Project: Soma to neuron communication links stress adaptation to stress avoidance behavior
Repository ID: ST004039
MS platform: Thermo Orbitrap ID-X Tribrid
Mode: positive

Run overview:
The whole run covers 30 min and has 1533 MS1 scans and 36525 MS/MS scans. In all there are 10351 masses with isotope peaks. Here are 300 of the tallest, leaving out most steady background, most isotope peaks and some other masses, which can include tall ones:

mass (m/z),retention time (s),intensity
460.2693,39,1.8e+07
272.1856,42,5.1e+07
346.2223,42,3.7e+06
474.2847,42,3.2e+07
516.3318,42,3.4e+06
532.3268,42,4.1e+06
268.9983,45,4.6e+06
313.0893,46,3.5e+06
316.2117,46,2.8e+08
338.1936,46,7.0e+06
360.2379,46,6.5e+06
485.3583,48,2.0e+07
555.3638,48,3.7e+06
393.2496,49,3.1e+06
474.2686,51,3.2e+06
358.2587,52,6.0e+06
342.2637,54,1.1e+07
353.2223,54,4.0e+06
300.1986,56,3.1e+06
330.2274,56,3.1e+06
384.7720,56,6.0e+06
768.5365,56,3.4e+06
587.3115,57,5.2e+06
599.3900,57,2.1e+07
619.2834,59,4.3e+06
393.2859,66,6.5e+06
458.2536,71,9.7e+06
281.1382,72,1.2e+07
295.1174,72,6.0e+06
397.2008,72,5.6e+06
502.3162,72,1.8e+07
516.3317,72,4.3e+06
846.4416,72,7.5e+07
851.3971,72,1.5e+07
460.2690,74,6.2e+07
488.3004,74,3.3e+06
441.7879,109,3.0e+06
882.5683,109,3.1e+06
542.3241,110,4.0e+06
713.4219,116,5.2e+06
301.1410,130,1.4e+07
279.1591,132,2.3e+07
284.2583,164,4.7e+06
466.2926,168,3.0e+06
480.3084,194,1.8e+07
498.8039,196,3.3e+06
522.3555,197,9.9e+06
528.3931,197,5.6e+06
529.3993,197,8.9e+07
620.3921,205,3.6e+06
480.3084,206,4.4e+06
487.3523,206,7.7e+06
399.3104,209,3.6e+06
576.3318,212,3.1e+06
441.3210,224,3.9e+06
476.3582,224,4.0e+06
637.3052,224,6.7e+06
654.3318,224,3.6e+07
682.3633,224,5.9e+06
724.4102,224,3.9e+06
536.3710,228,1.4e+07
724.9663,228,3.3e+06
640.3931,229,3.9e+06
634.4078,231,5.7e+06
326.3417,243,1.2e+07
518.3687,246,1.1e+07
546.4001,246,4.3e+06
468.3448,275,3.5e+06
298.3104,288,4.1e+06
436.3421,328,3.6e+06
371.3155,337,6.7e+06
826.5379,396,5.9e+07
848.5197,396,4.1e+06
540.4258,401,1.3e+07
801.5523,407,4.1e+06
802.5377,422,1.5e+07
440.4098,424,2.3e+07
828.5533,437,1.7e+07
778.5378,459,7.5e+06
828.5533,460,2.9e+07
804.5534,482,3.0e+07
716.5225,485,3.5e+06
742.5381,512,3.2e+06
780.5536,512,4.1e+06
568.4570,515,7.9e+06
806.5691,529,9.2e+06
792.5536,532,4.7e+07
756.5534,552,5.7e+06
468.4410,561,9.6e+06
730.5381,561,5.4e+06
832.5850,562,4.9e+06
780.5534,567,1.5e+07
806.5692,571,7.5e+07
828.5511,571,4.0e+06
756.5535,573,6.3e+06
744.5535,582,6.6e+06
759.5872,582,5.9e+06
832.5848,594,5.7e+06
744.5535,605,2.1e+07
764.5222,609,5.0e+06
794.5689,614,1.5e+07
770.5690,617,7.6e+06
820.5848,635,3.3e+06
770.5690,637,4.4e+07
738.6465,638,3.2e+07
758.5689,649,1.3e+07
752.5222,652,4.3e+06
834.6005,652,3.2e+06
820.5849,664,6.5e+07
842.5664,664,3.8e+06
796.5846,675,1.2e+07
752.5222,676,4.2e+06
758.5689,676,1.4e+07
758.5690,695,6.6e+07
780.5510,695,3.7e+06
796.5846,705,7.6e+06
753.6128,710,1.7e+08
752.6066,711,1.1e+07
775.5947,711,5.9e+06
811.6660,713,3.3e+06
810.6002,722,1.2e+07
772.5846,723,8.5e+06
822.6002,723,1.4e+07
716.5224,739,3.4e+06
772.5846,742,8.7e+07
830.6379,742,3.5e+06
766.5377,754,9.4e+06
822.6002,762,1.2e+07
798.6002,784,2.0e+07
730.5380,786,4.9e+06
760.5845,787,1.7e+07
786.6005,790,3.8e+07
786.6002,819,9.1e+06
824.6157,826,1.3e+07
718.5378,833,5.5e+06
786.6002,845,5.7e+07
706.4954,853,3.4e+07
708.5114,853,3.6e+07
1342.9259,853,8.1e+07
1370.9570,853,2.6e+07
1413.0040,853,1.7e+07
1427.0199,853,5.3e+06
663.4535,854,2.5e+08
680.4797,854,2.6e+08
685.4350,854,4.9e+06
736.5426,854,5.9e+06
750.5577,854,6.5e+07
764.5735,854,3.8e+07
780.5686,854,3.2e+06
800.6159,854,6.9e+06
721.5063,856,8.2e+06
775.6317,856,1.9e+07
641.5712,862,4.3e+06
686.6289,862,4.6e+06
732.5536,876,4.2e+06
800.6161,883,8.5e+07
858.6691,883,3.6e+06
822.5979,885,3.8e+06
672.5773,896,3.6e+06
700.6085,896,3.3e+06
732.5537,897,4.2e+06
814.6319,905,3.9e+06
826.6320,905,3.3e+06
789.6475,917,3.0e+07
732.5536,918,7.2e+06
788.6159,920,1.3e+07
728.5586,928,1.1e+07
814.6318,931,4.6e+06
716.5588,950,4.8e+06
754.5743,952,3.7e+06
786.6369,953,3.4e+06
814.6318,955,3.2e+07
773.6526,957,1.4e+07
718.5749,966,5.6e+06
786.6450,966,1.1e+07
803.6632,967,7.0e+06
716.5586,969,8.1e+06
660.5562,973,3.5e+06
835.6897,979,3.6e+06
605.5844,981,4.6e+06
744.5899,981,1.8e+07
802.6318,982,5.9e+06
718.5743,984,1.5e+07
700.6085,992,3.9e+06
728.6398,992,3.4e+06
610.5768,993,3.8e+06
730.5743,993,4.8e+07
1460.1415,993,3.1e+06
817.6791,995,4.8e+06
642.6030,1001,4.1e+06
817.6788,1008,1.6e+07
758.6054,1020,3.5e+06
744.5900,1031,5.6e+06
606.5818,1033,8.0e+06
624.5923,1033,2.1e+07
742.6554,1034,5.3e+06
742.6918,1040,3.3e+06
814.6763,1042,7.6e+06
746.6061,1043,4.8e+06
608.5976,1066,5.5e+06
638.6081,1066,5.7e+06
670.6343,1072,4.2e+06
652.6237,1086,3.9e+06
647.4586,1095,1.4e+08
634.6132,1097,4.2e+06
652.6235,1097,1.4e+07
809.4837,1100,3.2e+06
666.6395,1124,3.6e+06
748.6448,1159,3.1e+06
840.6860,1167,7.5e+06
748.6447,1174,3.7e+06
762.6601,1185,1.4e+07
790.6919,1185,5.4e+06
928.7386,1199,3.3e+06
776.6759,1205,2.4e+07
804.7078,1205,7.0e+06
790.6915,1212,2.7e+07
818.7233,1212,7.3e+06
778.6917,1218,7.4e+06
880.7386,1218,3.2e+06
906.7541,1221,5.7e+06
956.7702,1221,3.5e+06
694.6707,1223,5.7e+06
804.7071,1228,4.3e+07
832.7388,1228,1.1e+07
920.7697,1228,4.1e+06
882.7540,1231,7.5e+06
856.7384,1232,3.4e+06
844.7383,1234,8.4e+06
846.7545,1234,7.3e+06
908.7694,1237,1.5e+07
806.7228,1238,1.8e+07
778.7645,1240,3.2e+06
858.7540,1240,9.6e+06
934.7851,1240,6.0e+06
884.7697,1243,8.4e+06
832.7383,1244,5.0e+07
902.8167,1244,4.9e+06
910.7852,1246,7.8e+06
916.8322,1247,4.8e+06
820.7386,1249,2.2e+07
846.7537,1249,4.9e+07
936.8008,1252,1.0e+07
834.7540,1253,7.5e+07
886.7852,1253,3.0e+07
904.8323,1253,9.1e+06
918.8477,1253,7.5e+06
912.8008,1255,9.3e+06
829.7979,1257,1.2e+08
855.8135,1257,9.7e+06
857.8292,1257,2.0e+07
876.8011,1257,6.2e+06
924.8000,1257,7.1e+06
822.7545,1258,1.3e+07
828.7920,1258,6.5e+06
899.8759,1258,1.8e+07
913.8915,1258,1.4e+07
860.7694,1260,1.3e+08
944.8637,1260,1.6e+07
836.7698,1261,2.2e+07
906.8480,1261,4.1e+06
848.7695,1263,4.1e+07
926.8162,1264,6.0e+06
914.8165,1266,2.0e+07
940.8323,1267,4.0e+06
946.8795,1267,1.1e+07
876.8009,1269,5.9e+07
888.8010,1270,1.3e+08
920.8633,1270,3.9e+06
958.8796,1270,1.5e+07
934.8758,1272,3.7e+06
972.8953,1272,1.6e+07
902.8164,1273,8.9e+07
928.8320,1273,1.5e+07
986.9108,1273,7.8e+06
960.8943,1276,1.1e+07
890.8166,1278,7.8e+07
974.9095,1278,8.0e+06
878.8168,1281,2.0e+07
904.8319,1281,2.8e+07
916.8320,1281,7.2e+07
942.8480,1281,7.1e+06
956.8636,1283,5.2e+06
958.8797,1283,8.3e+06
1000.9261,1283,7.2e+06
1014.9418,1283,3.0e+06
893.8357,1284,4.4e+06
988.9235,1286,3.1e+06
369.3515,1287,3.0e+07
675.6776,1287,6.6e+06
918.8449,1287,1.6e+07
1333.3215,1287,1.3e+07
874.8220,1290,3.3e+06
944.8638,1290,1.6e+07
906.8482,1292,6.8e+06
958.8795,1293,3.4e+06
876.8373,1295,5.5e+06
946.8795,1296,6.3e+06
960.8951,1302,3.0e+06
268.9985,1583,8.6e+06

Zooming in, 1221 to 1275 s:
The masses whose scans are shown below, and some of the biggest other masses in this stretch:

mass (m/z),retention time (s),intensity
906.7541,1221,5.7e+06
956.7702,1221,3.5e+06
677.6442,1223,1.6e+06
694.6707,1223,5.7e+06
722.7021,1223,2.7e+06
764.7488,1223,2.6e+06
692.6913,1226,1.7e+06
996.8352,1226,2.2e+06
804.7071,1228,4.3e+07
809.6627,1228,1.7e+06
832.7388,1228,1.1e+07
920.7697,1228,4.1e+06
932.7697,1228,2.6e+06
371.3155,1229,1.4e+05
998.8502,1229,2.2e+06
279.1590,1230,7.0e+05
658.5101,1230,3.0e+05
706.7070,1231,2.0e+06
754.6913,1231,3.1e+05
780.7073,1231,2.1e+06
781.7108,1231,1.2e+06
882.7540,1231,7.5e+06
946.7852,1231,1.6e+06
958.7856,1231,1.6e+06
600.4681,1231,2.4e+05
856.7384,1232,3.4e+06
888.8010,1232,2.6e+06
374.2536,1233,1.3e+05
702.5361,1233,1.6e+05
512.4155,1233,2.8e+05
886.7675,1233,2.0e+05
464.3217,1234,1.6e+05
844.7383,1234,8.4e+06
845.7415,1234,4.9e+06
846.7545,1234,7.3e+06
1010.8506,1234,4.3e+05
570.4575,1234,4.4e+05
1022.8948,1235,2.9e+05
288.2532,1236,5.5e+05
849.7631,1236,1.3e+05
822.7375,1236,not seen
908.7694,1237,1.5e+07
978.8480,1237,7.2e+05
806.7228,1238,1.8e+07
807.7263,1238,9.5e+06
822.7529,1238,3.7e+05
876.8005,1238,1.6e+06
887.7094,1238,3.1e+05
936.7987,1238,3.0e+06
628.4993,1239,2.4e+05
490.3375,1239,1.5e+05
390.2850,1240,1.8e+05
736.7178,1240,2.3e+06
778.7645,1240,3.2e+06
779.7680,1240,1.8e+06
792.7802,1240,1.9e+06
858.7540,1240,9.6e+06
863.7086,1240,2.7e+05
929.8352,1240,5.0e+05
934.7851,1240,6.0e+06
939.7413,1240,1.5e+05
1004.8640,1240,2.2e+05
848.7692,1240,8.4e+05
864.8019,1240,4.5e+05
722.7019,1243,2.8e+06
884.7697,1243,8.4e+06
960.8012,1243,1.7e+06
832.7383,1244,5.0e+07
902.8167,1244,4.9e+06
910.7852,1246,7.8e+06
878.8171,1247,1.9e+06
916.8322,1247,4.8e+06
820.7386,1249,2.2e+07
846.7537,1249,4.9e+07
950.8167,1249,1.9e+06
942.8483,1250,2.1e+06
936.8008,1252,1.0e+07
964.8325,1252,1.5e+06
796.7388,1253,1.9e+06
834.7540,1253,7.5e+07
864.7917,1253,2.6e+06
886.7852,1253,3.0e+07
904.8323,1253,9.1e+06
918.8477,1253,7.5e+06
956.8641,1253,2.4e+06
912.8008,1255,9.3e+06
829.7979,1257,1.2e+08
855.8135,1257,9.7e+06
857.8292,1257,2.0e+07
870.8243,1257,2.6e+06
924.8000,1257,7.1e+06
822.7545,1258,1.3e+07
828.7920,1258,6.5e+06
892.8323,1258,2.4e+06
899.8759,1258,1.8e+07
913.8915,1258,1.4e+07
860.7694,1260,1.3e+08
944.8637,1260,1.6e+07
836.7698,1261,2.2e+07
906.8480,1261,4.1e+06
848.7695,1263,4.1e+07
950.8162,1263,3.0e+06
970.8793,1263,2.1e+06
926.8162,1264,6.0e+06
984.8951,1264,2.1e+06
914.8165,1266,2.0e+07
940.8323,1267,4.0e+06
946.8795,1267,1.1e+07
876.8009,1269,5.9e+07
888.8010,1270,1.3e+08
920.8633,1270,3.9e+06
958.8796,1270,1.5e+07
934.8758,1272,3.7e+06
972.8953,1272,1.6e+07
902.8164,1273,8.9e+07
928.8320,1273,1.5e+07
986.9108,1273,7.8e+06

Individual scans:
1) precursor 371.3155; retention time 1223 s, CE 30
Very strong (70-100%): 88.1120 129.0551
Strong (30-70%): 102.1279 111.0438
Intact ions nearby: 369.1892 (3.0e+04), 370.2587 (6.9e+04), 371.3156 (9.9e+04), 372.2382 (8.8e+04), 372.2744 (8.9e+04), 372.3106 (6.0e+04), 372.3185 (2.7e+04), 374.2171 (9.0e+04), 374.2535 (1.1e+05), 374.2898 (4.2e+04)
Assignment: Ion formula probably C22H43O4+. Estimated probability 0.77.
Peaks: 111.0438: C6H7O2+ | 129.0551: C6H9O3+

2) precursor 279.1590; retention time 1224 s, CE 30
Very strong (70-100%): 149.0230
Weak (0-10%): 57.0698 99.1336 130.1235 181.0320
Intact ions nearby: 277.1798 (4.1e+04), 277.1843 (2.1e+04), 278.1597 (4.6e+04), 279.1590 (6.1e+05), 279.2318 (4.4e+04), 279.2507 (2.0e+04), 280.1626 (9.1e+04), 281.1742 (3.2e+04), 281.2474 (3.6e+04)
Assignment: Likely formula C16H22O4 ([M+H]+, ion C16H23O4+). Estimated probability 0.73. Class: Benzene and substituted derivatives.
Possible structures for C16H22O4 [M+H]+ (probability): Dibutyl phthalate, CCCCOC(=O)c1ccccc1C(=O)OCCCC: 0.26 | Diisobutyl phthalate, CC(C)COC(=O)c1ccccc1C(=O)OCC(C)C: 0.15 | MEHP, CCCCC(CC)COC(=O)c1ccccc1C(=O)O: 0.04 | Octyl hydrogen phthalate, CCCCCCCCOC(=O)c1ccccc1C(=O)O: 0.03 | none of these: 0.52
Peaks: 57.0698: C4H9+ | 149.0230: C8H5O3+

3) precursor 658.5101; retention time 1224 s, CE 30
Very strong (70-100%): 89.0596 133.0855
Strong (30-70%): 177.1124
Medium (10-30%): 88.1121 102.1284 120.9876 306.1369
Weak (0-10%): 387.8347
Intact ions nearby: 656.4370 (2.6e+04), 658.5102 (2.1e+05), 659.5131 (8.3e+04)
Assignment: Likely formula C33H68O11 ([M+NH4]+, ion C33H72NO11+). Estimated probability 0.76. Class: Organooxygen compounds.
Possible structures for C33H68O11 [M+NH4]+ (probability): C13-Alcohol-10-ethoxylate, CCCCCCCCCCCCCOCCOCCOCCOCCOCCOCCOCCOCCOCCOCCO: 0.23 | CCCCCCCCCCCC(C)OCCOCCOCCOCCOCCOCCOCCOCCOCCOCCO: 0.20 | CC(C)CCCCCCCCCCOCCOCCOCCOCCOCCOCCOCCOCCOCCOCCO: 0.05 | none of these: 0.52
Peaks: 89.0596: C4H9O2+ | 133.0855: C6H13O3+ | 177.1124: C8H17O4+

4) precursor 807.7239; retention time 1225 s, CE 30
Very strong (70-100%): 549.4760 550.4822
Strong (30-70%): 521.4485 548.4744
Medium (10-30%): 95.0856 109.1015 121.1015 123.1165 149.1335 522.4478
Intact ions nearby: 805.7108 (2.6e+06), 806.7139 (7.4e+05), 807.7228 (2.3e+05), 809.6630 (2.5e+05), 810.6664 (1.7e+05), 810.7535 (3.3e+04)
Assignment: Low-mass fragments fit 123.1165 C9H15+, 121.1015 C9H13+, 95.0856 C7H11+. No confident formula. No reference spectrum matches.

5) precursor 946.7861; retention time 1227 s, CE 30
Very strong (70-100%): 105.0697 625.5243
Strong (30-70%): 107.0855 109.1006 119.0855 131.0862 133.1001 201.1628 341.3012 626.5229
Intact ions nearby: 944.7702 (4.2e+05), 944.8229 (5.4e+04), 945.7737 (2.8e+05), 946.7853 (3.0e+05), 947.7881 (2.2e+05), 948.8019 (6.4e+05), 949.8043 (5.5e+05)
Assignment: The ion is C61H104NO6+. Estimated probability 1.00. Class: Glycerolipids.
Peaks: 105.0697: C8H9+ | 107.0855: C8H11+ | 109.1006: C8H13+ | 119.0855: C9H11+ | 131.0862: C10H11+ | 133.1001: C10H13+ | 201.1628: C15H21+

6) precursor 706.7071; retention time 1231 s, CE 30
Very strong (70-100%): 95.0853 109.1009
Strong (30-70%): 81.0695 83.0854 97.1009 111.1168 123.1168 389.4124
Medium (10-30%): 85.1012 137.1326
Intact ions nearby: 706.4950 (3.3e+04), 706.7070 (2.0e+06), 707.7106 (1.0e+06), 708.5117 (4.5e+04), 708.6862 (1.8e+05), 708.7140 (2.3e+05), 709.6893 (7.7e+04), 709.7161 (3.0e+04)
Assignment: The ion is C46H92NO3+. Estimated probability 0.99.
Peaks: 81.0695: C6H9+ | 83.0854: C6H11+ | 85.1012: C6H13+ | 95.0853: C7H11+ | 97.1009: C7H13+ | 109.1009: C8H13+ | 111.1168: C8H15+ | 123.1168: C9H15+ | 137.1326: C10H17+

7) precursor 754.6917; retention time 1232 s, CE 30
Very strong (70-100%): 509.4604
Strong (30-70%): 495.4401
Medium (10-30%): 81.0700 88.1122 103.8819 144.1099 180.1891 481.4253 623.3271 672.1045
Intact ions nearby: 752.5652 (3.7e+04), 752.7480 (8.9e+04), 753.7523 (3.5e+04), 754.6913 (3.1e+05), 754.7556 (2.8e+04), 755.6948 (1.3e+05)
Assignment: Ion formula probably C46H92NO6+. This scan alone may not settle the call.

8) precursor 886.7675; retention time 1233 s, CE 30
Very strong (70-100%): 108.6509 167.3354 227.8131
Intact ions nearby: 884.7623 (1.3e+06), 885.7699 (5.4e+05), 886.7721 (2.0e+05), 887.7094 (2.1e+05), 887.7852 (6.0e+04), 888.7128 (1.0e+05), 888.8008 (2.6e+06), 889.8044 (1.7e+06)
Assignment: Ion formula probably C56H102NO6+. The selected precursor is its M+2 isotope peak.

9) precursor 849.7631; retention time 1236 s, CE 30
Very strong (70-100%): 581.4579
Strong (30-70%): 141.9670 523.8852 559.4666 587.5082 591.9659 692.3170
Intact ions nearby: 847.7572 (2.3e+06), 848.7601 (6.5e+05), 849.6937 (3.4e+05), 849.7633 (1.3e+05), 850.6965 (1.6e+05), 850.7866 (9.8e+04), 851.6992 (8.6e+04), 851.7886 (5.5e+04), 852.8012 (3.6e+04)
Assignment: Ion formula probably C52H101N2O6+. Another ion of the same compound would help confirm this. The spectrum may be mixed.

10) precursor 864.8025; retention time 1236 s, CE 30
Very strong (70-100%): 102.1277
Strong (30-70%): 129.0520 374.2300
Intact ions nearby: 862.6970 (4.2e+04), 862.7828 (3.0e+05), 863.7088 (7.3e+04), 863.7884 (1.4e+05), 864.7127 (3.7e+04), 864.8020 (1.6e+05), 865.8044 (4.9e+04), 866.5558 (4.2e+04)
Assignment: Ion formula probably C54H106NO6+. This scan alone may not settle the call.

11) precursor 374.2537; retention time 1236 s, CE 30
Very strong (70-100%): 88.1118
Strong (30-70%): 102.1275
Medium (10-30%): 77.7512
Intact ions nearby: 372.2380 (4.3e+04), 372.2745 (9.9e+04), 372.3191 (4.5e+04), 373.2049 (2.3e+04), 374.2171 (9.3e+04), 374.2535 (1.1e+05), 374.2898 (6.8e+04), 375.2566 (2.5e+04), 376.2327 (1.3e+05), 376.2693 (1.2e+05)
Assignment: Ion formula probably C19H36NO6+. This scan alone may not settle the call. Estimated probability 0.83. The spectrum may be mixed.
Peaks: 88.1118: C5H14N+ | 102.1275: C6H16N+

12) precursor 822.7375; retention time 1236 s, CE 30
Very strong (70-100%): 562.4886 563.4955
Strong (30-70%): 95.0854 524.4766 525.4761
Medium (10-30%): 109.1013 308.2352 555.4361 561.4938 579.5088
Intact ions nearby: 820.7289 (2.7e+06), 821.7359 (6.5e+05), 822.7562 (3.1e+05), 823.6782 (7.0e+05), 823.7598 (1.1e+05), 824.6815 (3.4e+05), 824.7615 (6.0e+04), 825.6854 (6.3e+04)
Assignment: Low-mass fragments fit 109.1013 C8H13+, 95.0854 C7H11+. No confident formula. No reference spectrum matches.

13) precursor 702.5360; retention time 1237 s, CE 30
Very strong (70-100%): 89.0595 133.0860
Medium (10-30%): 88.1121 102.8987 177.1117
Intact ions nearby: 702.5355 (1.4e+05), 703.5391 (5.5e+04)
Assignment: Likely formula C35H72O12 ([M+NH4]+, ion C35H76NO12+). Estimated probability 0.81. Class: Organooxygen compounds.
Possible structures for C35H72O12 [M+NH4]+ (probability): CCCCCCCCCCCCCOCCOCCOCCOCCOCCOCCOCCOCCOCCOCCOCCO: 0.49 | CC(C)CCCCCCCCCCOCCOCCOCCOCCOCCOCCOCCOCCOCCOCCOCCO: 0.03 | none of these: 0.48
Peaks: 89.0595: C4H9O2+ | 133.0860: C6H13O3+ | 177.1117: C8H17O4+

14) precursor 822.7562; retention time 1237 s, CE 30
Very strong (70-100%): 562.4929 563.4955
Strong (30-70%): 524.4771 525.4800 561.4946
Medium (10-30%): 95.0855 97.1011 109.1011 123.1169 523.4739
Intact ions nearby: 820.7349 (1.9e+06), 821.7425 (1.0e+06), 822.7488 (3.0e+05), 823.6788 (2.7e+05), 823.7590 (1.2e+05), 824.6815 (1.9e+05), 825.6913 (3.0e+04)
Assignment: Ion formula probably C51H100NO6+.

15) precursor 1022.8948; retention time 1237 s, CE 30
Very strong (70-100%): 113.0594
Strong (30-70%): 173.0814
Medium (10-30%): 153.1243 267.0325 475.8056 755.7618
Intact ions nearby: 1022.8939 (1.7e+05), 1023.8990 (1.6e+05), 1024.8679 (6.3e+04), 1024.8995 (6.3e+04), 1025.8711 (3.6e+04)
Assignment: Low-mass fragments fit 173.0814 C9H9N4+, 113.0594 C6H9O2+. No confident formula. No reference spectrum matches.

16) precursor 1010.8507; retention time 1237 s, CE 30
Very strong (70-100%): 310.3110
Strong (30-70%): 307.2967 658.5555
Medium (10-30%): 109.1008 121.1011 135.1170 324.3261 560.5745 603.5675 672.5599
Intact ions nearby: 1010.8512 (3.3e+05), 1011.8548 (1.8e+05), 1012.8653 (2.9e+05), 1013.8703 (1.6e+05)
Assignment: Ion formula probably C60H117NO8P+. Estimated probability 0.62.
Possible structures for C60H116NO8P [M+H]+ (probability): CCCCCC=CCC=CCCCCCCCCOCC(COP(=O)(O)OCCNC(=O)CCCCCCCCCCCCCCCCC)OC(=O)CCCCCCCCCCCCCCCCCC: 0.10 | none of these: 0.90
Peaks: 109.1008: C8H13+ | 121.1011: C9H13+ | 135.1170: C10H15+ | 310.3110: C20H40NO+ | 324.3261: C21H42NO+ | 560.5745: C38H74NO+

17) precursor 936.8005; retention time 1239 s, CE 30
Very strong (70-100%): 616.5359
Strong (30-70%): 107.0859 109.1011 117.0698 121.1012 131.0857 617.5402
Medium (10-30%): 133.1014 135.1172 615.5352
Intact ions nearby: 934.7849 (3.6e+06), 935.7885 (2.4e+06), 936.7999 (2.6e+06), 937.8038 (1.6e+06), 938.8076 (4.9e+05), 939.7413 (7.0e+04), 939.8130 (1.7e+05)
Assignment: triacylglycerol; TG 57:7; C60H102O6; [M+NH4]+.
Peaks: 107.0859: C8H11+ | 109.1011: C8H13+ | 117.0698: C9H9+ | 121.1012: C9H13+ | 131.0857: C10H11+ | 133.1014: C10H13+ | 135.1172: C10H15+ | 615.5352: C40H71O4+

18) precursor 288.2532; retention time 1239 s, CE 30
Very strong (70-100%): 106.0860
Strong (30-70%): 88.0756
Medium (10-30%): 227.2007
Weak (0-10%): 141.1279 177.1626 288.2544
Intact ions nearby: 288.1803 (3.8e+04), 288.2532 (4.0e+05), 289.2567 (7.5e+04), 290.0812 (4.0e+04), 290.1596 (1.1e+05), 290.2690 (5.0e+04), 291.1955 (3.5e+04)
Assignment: Lauryl diethanolamide, CCCCCCCCCCCC(=O)N(CCO)CCO or a close isomer (C16H33NO3, [M+H]+). Estimated probability 0.99. Class: Fatty Acyls.
Possible structures for C16H33NO3 [M+H]+ (probability): Lauryl diethanolamide, CCCCCCCCCCCC(=O)N(CCO)CCO: 0.16 | none of these: 0.84
Peaks: 88.0756: C4H10NO+ | 106.0860: C4H12NO2+ | 141.1279: C9H17O+ | 177.1626: C13H21+ | 227.2007: C14H27O2+ (C2H7NO lost) | 288.2544: C16H34NO3+ (precursor)

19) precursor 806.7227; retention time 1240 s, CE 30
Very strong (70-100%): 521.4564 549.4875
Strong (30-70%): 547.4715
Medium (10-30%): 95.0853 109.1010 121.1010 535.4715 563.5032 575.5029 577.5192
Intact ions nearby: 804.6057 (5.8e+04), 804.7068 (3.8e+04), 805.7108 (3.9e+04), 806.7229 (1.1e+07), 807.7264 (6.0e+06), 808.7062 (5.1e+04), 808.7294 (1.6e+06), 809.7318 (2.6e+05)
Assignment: [M+NH4]+ of TG 47:2, C50H92O6 (rule-based lipid annotation). Only the total of carbons and double bonds is known.
Peaks: 95.0853: C7H11+ | 109.1010: C8H13+ | 121.1010: C9H13+ | 521.4564: C33H61O4+ | 535.4715: C34H63O4+ | 547.4715: C35H63O4+ | 549.4875: C35H65O4+ | 563.5032: C36H67O4+ | 575.5029: C37H67O4+ | 577.5192: C37H69O4+

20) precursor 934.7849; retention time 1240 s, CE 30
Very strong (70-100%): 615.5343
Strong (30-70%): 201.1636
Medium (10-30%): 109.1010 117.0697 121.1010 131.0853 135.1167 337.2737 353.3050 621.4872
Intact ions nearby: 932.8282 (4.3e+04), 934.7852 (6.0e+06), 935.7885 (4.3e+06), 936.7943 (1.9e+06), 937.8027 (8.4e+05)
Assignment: Level 3: TG 57:8 | C60H100O6 | [M+NH4]+. Only the total of carbons and double bonds is known.
Peaks: 109.1010: C8H13+ | 117.0697: C9H9+ | 121.1010: C9H13+ | 131.0853: C10H11+ | 135.1167: C10H15+ | 201.1636: C15H21+ | 337.2737: C21H37O3+ | 353.3050: C22H41O3+ | 615.5343: C40H71O4+ | 621.4872: C41H65O4+

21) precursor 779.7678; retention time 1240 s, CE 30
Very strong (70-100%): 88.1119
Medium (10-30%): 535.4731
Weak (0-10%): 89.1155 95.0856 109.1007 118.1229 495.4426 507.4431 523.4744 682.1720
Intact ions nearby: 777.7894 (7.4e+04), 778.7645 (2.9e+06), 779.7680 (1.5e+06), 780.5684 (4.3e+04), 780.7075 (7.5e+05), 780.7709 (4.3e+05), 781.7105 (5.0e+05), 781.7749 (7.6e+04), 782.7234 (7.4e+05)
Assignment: Ion formula probably C50H100NO4+. The selected precursor is its M+1 isotope peak. Estimated probability 0.70.

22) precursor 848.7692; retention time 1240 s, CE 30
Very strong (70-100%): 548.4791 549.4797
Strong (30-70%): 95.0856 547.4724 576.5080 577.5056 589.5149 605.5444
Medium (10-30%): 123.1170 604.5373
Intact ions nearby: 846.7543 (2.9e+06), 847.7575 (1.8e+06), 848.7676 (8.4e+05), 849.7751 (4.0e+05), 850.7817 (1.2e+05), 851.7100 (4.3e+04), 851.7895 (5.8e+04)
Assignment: The ion is C53H102NO6+.

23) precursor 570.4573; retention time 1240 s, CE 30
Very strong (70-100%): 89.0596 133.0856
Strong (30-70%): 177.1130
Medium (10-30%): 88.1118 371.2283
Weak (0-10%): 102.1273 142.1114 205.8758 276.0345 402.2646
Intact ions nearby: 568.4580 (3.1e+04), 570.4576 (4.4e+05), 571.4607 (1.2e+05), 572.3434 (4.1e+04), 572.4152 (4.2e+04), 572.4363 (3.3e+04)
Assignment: Likely formula C29H60O9 ([M+NH4]+, ion C29H64NO9+). Estimated probability 0.93. Class: Organooxygen compounds.
Possible structures for C29H60O9 [M+NH4]+ (probability): CCCCCCCCCCCC(C)OCCOCCOCCOCCOCCOCCOCCOCCO: 0.26 | CCCCCCCCCCCCCOCCOCCOCCOCCOCCOCCOCCOCCO: 0.14 | CCCCCCCCCCC(CC)OCCOCCOCCOCCOCCOCCOCCOCCO (in silico): 0.04 | CCCCCCC(CCCCCC)OCCOCCOCCOCCOCCOCCOCCOCCO (in silico): 0.03 | none of these: 0.53
Peaks: 89.0596: C4H9O2+ | 133.0856: C6H13O3+

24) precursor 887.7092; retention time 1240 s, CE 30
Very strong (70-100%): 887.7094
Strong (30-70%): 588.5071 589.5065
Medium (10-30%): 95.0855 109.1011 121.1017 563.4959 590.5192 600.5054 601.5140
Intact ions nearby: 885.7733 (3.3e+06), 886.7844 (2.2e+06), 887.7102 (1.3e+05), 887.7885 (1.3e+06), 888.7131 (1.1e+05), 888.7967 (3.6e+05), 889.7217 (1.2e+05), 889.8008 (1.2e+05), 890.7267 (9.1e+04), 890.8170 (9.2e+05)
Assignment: The ion is C56H96NaO6+. Estimated probability 0.97. Class: Glycerolipids. Another ion of the same compound would help confirm this. The spectrum may be mixed.
Peaks: 95.0855: C7H11+ | 109.1011: C8H13+ | 121.1017: C9H13+ | 601.5140: C37H70NaO4+ | 887.7094: C56H96NaO6+ (precursor)

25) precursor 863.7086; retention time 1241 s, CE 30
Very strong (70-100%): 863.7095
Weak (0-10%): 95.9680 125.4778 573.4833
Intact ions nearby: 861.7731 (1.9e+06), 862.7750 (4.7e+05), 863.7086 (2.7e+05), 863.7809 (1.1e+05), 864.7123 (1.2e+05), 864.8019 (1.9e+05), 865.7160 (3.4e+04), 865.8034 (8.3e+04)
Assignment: The ion is C54H96NaO6+. Another ion of the same compound would help confirm this.

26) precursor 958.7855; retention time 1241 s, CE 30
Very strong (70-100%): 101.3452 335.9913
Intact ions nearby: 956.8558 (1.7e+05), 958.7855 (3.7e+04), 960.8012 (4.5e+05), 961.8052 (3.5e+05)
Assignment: Ion formula probably C62H104NO6+. This scan alone may not settle the call. Much of the strong signal is not assigned to this ion.

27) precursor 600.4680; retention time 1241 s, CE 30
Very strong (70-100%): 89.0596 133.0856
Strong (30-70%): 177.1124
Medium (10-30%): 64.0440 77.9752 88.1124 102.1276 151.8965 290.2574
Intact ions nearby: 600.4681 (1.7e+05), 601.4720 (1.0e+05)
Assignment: The ion is C30H66NO10+. Estimated probability 0.99. Class: Organooxygen compounds.
Peaks: 89.0596: C4H9O2+ | 133.0856: C6H13O3+ | 177.1124: C8H17O4+

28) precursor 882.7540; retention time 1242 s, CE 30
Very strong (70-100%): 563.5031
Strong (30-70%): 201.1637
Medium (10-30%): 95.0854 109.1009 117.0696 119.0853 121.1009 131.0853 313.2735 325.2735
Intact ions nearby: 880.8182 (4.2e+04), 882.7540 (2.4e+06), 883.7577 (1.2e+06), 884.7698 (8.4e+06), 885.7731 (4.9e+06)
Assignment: Ion formula probably C56H100NO6+.
Peaks: 95.0854: C7H11+ | 109.1009: C8H13+ | 117.0696: C9H9+ | 119.0853: C9H11+ | 121.1009: C9H13+ | 131.0853: C10H11+ | 201.1637: C15H21+ | 313.2735: C19H37O3+ | 325.2735: C20H37O3+ | 563.5031: C36H67O4+

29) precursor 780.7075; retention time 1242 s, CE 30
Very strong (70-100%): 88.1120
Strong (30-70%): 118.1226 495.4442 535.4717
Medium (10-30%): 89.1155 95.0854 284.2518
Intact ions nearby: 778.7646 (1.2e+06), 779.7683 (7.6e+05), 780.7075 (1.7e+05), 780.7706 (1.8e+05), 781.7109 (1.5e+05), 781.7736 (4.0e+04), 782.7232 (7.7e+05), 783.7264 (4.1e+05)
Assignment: The ion is C48H94NO6+. Estimated probability 0.99. Class: Glycerolipids.
Peaks: 95.0854: C7H11+ | 535.4717: C34H63O4+

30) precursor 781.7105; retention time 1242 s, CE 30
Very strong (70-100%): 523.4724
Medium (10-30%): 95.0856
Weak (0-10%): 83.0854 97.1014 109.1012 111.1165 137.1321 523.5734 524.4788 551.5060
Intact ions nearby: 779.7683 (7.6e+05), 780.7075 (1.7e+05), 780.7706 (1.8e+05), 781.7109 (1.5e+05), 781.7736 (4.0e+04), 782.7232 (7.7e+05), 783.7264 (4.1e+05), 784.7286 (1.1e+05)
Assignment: Ion formula probably C48H94NO6+.

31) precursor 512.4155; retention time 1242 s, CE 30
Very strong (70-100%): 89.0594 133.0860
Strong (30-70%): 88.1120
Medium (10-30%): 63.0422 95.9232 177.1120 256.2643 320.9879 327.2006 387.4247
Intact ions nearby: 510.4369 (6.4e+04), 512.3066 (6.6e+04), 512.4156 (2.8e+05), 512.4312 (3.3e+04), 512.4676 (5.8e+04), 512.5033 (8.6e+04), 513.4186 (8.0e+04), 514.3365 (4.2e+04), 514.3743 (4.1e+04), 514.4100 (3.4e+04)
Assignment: The ion is C26H58NO8+. Estimated probability 0.99. Class: Organooxygen compounds.
Peaks: 89.0594: C4H9O2+ | 133.0860: C6H13O3+ | 177.1120: C8H17O4+ | 327.2006: C14H31O8+

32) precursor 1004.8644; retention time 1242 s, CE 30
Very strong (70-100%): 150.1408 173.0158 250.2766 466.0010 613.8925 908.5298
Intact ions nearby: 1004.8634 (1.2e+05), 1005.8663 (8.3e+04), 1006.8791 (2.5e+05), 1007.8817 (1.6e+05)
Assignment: Ion formula probably C65H114NO6+. Much of the strong signal is not assigned to this ion.

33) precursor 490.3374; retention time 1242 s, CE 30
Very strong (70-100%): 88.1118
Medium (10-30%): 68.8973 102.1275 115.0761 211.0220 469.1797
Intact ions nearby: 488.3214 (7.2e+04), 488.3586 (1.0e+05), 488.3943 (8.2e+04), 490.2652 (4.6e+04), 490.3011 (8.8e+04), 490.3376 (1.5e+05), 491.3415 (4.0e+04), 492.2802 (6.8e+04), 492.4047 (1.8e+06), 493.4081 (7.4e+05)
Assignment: Low-mass fragments fit 102.1275 C6H16N+, 88.1118 C5H14N+. No confident formula. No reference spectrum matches.

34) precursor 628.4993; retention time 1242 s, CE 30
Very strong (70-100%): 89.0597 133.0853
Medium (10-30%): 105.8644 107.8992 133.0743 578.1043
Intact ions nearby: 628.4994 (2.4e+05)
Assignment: Likely formula C32H66O10 ([M+NH4]+, ion C32H70NO10+). Estimated probability 0.74.
Possible structures for C32H66O10 [M+NH4]+ (probability): CCCCCCCCCCCCCCOCCOCCOCCOCCOCCOCCOCCOCCOCCO: 0.39 | CCCCCCCCOCCOCCOCCOCCOCCOCCOCCOCCOCCOCCCCCC: 0.05 | CCCCCCCOCCOCCOCCOCCOCCOCCOCCOCCOCCOCCCCCCC: 0.04 | none of these: 0.52
Peaks: 89.0597: C4H9O2+ | 133.0853: C6H13O3+

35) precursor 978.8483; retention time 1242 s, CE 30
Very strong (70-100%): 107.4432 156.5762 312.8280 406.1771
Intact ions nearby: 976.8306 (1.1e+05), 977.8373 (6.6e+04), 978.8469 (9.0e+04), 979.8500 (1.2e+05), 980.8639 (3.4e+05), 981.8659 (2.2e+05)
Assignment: Ion formula probably C63H112NO6+. This scan alone may not settle the call. Much of the strong signal is not assigned to this ion.

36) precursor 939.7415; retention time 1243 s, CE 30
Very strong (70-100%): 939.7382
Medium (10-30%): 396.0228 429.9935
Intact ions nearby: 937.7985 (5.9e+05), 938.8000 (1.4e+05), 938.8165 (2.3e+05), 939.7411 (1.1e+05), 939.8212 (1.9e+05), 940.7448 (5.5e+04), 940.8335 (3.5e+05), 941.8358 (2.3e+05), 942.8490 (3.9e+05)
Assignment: Appears at about the same time as scan 20, and together they fit one molecule, C60H100O6, as [M+NH4]+ there and [M+Na]+ here. That would make the ion C60H100NaO6+.

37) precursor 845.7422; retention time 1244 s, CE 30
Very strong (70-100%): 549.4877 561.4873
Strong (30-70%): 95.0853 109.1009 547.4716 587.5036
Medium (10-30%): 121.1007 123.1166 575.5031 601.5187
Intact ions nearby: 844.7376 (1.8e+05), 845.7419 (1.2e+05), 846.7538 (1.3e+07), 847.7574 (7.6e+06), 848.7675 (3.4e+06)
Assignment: Ion formula probably C53H98NO6+.

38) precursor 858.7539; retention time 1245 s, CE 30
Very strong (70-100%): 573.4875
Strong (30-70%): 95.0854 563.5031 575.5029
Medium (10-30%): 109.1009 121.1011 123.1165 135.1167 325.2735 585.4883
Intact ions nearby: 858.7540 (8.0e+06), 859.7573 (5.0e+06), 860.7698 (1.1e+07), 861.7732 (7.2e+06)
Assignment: [M+NH4]+ of TG 51:4, C54H96O6 (rule-based lipid annotation). Sum composition; the individual chains are not resolved.
Peaks: 95.0854: C7H11+ | 109.1009: C8H13+ | 121.1011: C9H13+ | 123.1165: C9H15+ | 135.1167: C10H15+ | 325.2735: C20H37O3+ | 563.5031: C36H67O4+ | 573.4875: C37H65O4+ | 575.5029: C37H67O4+ | 585.4883: C38H65O4+

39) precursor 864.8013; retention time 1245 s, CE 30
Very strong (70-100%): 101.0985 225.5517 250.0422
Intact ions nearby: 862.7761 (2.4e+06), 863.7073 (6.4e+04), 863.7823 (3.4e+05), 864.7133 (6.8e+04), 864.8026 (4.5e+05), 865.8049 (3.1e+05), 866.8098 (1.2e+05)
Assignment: Ion formula probably C54H106NO6+. This scan alone may not settle the call.

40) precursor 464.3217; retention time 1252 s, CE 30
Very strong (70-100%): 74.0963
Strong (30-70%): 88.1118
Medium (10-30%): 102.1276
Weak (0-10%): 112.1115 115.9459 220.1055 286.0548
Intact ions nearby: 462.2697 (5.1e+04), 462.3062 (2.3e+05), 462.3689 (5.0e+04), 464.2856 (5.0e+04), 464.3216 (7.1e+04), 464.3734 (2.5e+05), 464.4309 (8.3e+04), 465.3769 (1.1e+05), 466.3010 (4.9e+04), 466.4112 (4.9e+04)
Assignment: Low-mass fragments fit 112.1115 C7H14N+, 102.1276 C6H16N+, 88.1118 C5H14N+, 74.0963 C4H12N+. Formula candidates: C23H46NO8+, score 0.81. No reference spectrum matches. The spectrum may be mixed.

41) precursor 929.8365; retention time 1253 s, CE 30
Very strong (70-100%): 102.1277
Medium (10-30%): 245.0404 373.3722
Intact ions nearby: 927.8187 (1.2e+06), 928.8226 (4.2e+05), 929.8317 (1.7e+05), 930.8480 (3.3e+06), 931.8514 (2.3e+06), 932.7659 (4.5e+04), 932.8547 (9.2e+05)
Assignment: Ion formula probably C59H110NO6+. Estimated probability 0.90. Class: Glycerolipids. The selected precursor is its M+1 isotope peak.

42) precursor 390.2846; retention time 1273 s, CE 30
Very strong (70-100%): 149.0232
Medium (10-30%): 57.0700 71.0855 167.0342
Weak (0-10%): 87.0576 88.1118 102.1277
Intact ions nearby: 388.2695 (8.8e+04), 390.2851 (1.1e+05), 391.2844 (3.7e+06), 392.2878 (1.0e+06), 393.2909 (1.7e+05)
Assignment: Low-mass fragments fit 88.1118 C5H14N+, 71.0855 C5H11+, 57.0700 C4H9+. No confident formula. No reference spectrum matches.

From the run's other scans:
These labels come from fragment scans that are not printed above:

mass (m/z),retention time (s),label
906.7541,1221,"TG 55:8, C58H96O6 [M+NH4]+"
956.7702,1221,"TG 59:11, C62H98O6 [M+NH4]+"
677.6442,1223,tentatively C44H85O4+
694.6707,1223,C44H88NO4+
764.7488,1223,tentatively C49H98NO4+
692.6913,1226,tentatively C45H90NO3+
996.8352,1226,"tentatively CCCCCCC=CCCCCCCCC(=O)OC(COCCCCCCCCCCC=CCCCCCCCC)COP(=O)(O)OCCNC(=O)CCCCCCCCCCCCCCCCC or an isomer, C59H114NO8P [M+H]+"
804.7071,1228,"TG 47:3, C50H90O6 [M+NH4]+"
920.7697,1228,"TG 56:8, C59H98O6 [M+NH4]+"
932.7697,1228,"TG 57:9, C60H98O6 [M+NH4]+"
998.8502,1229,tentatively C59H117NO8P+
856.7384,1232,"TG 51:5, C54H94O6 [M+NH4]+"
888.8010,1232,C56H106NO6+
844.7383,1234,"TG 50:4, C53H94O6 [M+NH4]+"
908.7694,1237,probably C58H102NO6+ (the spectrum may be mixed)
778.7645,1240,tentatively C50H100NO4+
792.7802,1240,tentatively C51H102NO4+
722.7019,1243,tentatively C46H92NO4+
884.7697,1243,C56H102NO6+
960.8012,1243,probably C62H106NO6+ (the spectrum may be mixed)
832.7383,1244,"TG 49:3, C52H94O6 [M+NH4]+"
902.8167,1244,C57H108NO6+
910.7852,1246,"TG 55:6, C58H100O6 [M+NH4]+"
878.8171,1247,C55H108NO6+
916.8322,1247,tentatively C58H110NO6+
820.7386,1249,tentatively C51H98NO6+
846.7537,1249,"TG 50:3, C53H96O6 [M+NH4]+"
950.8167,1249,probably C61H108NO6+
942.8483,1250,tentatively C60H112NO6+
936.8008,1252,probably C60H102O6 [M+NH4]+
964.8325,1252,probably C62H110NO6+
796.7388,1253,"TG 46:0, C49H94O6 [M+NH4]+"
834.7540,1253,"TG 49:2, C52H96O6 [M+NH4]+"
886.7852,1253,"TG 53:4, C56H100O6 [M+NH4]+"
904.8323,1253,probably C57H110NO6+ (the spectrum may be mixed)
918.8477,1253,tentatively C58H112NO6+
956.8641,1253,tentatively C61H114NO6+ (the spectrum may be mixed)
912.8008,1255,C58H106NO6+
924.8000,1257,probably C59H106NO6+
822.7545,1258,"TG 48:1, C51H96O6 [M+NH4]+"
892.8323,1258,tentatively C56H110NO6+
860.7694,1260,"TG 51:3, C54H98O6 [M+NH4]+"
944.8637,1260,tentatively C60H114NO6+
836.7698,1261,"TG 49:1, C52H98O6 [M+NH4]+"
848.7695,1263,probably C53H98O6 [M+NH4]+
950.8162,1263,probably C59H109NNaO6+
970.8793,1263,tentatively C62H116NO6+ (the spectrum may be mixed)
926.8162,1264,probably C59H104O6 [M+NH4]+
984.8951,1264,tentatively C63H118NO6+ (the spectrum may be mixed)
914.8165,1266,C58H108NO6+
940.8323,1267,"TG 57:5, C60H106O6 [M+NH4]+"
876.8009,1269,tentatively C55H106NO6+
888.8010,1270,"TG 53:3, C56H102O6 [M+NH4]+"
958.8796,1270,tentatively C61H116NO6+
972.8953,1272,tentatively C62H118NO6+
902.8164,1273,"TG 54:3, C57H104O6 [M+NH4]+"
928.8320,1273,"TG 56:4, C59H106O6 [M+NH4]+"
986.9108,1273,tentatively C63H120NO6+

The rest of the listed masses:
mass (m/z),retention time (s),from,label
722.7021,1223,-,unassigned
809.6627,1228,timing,probably [M+Na]+ of the molecule that gives 804.7071 (TG 47:3)
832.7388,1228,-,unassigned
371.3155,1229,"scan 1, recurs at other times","tentatively C22H43O4+ (perhaps background, or a peak's tail)"
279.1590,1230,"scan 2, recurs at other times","probably C16H22O4 [M+H]+ (perhaps background, or a peak's tail)"
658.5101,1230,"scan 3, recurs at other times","probably C33H68O11 [M+NH4]+ (perhaps background, or a peak's tail)"
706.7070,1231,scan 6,C46H92NO3+
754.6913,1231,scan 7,tentatively C46H92NO6+
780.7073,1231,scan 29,C48H94NO6+
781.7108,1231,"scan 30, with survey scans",probably an isotope peak of 780.7073
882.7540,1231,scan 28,tentatively C56H100NO6+
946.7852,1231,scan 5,C61H104NO6+
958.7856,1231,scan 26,tentatively C62H104NO6+ (the spectrum may be mixed)
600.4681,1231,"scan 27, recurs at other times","C30H66NO10+ (perhaps background, or a peak's tail)"
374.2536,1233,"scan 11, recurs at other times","tentatively C19H36NO6+ (the spectrum may be mixed) (perhaps background, or a peak's tail)"
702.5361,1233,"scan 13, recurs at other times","probably C35H72O12 [M+NH4]+ (perhaps background, or a peak's tail)"
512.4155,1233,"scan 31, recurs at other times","C26H58NO8+ (perhaps background, or a peak's tail)"
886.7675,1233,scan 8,perhaps an isotope peak of C56H102NO6+
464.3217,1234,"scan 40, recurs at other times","unassigned (perhaps background, or a peak's tail)"
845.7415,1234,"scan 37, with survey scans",probably an isotope peak of 844.7383
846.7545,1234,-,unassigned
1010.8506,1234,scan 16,tentatively C60H117NO8P+
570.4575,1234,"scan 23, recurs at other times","probably C29H60O9 [M+NH4]+ (perhaps background, or a peak's tail)"
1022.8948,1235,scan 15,unassigned
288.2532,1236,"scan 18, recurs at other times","Lauryl diethanolamide or an isomer, C16H33NO3 [M+H]+, usually a lab contaminant (perhaps background, or a peak's tail)"
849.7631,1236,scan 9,tentatively C52H101N2O6+ (the spectrum may be mixed)
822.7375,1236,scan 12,unassigned
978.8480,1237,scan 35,tentatively C63H112NO6+ (the spectrum may be mixed)
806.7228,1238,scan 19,"TG 47:2, C50H92O6 [M+NH4]+"
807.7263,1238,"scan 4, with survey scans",probably an isotope peak of 806.7228
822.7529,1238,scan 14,tentatively C51H100NO6+
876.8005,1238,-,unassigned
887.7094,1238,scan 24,probably C56H96NaO6+ (the spectrum may be mixed)
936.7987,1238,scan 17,"TG 57:7, C60H102O6 [M+NH4]+"
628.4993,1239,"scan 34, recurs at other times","probably C32H66O10 [M+NH4]+ (perhaps background, or a peak's tail)"
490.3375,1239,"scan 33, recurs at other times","unassigned (perhaps background, or a peak's tail)"
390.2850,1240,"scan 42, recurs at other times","unassigned (perhaps background, or a peak's tail)"
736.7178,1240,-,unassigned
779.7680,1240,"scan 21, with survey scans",probably an isotope peak of 778.7645
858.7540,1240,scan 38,"TG 51:4, C54H96O6 [M+NH4]+"
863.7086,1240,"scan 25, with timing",probably [M+Na]+ of the molecule that gives 858.7540 (TG 51:4)
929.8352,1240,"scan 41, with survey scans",probably an isotope peak of 928.8317
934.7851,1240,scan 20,"TG 57:8, C60H100O6 [M+NH4]+"
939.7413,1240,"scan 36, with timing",probably [M+Na]+ of the molecule that gives 934.7851 (TG 57:8)
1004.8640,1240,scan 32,tentatively C65H114NO6+ (the spectrum may be mixed)
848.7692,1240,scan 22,probably C53H102NO6+
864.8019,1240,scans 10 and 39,tentatively C54H106NO6+
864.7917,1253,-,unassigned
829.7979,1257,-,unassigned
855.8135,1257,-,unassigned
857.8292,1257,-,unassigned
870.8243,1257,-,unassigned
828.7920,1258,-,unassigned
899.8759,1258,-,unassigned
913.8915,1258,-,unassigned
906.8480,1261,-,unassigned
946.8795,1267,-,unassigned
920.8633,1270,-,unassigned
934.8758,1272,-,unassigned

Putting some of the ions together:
- At 1228 s, 2 masses probably come from one molecule, TG 47:3 (C50H90O6): 804.7071 [M+NH4]+ and 809.6627 [M+Na]+.
- At 1240 s, 2 masses probably come from one molecule, TG 51:4 (C54H96O6): 858.7540 [M+NH4]+ and 863.7086 [M+Na]+.
- At 1240 s, 2 masses probably come from one molecule, TG 57:8 (C60H100O6): 934.7851 [M+NH4]+ and 939.7413 [M+Na]+.